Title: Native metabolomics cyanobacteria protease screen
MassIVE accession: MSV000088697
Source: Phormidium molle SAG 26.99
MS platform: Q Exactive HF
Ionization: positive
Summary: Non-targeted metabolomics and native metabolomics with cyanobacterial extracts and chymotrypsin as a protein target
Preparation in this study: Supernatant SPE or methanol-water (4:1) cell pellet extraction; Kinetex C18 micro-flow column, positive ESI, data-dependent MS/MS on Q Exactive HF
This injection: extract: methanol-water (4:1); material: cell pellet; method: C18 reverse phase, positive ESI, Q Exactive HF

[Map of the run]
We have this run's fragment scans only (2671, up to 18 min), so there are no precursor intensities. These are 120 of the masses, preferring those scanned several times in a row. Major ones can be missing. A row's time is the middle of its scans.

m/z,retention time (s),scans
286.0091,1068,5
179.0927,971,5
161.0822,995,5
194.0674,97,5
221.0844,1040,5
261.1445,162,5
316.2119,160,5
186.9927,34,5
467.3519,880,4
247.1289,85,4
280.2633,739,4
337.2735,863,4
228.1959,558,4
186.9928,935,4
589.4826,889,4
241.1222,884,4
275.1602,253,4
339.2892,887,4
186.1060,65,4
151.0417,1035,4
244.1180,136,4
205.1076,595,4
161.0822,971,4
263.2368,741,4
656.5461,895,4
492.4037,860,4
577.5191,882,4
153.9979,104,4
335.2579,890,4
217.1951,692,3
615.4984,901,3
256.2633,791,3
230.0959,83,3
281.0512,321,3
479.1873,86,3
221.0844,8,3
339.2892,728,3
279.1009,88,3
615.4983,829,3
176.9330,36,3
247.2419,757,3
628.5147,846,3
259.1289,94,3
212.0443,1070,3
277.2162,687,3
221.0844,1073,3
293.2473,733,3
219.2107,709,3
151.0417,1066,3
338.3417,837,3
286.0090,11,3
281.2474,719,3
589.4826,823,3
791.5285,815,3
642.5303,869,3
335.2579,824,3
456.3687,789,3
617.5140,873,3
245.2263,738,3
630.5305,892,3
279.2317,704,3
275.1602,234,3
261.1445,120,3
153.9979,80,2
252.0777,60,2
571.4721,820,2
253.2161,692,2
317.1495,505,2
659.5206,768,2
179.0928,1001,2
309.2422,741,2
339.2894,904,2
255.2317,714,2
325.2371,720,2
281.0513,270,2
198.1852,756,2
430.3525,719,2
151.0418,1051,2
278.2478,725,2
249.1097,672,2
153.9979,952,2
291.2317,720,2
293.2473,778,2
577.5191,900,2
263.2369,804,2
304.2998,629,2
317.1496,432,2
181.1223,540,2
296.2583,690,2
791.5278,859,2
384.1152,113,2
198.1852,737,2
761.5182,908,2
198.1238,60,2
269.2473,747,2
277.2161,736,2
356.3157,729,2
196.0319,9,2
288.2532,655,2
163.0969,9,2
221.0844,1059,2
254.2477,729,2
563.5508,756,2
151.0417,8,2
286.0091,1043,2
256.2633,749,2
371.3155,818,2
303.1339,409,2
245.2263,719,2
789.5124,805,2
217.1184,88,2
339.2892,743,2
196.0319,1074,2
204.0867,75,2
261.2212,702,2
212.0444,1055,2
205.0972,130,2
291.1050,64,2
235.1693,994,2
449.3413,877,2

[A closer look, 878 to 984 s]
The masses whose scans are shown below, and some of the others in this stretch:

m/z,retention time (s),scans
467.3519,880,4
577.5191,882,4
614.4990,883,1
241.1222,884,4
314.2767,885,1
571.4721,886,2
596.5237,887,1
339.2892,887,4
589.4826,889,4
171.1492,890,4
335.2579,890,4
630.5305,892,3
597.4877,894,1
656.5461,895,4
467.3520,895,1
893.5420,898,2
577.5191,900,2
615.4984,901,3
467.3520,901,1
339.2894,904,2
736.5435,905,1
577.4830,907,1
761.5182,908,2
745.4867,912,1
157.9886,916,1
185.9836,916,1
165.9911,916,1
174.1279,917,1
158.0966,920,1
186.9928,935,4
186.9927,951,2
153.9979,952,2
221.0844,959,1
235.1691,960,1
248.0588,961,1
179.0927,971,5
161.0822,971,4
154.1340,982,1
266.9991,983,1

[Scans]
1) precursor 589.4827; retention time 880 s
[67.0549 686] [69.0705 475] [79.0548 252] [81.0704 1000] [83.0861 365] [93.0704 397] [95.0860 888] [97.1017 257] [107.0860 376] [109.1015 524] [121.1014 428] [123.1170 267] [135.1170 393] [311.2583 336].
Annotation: Ion formula probably C37H65O5+.

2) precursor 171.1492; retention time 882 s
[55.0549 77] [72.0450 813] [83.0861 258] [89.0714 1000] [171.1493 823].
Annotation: Likely formula C9H18N2O ([M+H]+, ion C9H19N2O+). (p = 0.90).
Ranked candidates for C9H18N2O [M+H]+:
  3-Cyclohexyl-1,1-dimethylurea, CN(C)C(=O)NC1CCCCC1 28%
  something else 72%

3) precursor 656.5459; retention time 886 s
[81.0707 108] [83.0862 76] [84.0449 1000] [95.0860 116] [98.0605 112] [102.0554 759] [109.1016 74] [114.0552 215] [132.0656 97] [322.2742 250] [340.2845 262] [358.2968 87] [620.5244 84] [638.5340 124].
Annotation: Likely formula C38H73NO7 ([M+H]+, ion C38H74NO7+). (p = 0.89)

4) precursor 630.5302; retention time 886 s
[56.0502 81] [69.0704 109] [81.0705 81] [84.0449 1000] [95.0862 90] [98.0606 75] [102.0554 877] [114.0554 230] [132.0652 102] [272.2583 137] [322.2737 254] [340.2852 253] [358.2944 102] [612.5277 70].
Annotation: Ion formula probably C36H72NO7+. (p = 0.60)

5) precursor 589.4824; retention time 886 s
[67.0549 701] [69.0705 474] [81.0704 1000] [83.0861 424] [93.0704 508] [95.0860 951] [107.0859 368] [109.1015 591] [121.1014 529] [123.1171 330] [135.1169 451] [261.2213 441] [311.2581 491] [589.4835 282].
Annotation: Ion formula probably C37H65O5+.

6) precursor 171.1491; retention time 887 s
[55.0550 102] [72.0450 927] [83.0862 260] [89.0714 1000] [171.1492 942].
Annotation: Likely formula C9H18N2O ([M+H]+, ion C9H19N2O+). (p = 0.91).
Ranked candidates for C9H18N2O [M+H]+:
  3-Cyclohexyl-1,1-dimethylurea, CN(C)C(=O)NC1CCCCC1 28%
  something else 72%

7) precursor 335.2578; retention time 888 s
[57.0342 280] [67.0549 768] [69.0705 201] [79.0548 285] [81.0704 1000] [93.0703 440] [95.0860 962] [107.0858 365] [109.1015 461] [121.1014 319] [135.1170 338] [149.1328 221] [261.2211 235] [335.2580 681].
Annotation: Tentatively the lipid MG 18:3 (C21H36O4, [M+H-H2O]+). (p = 0.59)

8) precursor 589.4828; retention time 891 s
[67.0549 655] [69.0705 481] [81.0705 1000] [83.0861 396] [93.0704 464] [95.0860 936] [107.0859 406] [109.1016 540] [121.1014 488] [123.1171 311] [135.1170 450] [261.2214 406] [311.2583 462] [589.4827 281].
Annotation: Ion formula probably C37H65O5+.

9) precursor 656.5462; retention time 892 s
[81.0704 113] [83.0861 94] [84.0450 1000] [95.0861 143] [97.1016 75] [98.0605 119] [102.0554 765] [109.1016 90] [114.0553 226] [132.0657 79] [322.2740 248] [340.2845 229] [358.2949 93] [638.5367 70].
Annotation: Likely formula C38H73NO7 ([M+H]+, ion C38H74NO7+). (p = 0.89)

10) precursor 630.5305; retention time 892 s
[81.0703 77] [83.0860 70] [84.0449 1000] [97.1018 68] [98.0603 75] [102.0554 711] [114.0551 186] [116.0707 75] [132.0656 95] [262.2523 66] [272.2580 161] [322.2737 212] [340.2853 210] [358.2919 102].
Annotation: Ion formula probably C36H72NO7+. (p = 0.60)

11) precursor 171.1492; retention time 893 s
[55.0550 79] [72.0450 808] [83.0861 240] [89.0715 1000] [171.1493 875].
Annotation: Likely formula C9H18N2O ([M+H]+, ion C9H19N2O+). (p = 0.91).
Ranked candidates for C9H18N2O [M+H]+:
  3-Cyclohexyl-1,1-dimethylurea, CN(C)C(=O)NC1CCCCC1 28%
  something else 72%

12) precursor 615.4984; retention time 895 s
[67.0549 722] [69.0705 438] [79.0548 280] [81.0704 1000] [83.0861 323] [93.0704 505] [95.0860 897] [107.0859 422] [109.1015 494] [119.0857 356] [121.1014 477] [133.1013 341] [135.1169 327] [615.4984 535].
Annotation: Likely formula C39H66O5 ([M+H]+, ion C39H67O5+). (p = 0.96) Likely class: Glycerolipids.

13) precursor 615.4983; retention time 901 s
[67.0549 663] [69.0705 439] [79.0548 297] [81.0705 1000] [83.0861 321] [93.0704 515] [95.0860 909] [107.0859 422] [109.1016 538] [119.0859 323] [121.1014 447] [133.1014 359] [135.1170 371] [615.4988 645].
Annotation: Likely formula C39H66O5 ([M+H]+, ion C39H67O5+). (p = 0.96) Likely class: Glycerolipids.

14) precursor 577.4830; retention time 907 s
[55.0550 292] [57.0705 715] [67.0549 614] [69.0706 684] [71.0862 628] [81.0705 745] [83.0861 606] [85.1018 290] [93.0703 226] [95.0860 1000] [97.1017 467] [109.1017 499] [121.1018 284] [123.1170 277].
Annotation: Ion formula probably C36H65O5+.

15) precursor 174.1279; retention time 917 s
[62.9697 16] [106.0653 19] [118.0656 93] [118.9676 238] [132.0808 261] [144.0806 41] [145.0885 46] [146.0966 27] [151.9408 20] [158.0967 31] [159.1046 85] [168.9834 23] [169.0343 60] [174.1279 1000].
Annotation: Mass differences fit C2H4 to 146.0966, C3H6 to 132.0808, C4H8 to 118.0656. [M+H]+ of C12H15N, probably 2,2,4-Trimethyl-1,2-dihydroquinoline, CC1=CC(C)(C)Nc2ccccc21. (p = 0.86).
Ranked candidates for C12H15N [M+H]+:
  2,2,4-Trimethyl-1,2-dihydroquinoline, CC1=CC(C)(C)Nc2ccccc21 86%
  something else 14%

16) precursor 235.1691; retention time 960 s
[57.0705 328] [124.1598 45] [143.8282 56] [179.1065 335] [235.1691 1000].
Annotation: Likely formula C15H22O2 ([M+H]+, ion C15H23O2+). (p = 0.91).
Ranked candidates for C15H22O2 [M+H]+:
  3,5-Ditert-butyl-4-hydroxybenzaldehyde, CC(C)(C)c1cc(C=O)cc(C(C)(C)C)c1O 44%
  3,5-Di-tert-butylsalicylaldehyde, CC(C)(C)c1cc(C=O)c(O)c(C(C)(C)C)c1 10%
  2-methylpropyl 4-tert-butylbenzoate, CC(C)COC(=O)c1ccc(C(C)(C)C)cc1 3%
  something else 43%

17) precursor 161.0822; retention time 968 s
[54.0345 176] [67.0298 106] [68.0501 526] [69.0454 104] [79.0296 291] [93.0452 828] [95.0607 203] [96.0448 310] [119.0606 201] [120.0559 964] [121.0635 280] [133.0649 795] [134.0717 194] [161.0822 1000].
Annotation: The ion is C8H9N4+. (p = 1.00)

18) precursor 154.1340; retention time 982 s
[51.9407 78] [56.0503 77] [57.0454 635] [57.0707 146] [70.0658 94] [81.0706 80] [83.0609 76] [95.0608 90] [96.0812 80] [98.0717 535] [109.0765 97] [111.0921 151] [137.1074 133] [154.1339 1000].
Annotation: The ion is C8H16N3+. (p = 0.99)

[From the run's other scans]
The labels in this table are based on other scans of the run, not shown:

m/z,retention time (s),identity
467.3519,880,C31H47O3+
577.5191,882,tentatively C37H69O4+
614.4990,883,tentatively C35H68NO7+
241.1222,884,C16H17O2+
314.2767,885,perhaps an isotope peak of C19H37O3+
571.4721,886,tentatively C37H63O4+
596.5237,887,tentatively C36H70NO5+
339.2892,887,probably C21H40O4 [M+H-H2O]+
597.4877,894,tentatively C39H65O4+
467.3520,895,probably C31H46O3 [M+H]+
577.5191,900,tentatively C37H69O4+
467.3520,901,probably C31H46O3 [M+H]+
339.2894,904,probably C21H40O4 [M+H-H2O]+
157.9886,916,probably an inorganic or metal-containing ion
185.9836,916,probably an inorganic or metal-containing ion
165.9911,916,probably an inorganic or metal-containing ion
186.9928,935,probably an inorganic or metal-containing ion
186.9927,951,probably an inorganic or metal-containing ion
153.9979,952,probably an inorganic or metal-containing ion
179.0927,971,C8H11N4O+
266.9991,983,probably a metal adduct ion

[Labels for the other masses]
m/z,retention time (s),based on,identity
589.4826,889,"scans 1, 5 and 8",tentatively C37H65O5+
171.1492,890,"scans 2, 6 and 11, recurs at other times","probably C9H18N2O [M+H]+ (perhaps background, or a peak's tail)"
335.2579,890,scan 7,"tentatively MG 18:3, C21H36O4 [M+H-H2O]+"
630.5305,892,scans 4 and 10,tentatively C36H72NO7+
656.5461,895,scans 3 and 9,probably C38H73NO7 [M+H]+
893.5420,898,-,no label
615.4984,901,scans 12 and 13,probably C39H66O5 [M+H]+
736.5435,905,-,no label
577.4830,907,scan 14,tentatively C36H65O5+
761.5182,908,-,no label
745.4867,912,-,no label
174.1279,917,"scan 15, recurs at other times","likely 2,2,4-Trimethyl-1,2-dihydroquinoline, C12H15N [M+H]+, usually a lab contaminant (perhaps background, or a peak's tail)"
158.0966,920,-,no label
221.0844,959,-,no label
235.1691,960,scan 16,probably C15H22O2 [M+H]+
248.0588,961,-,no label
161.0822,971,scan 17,C8H9N4+
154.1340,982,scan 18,C8H16N3+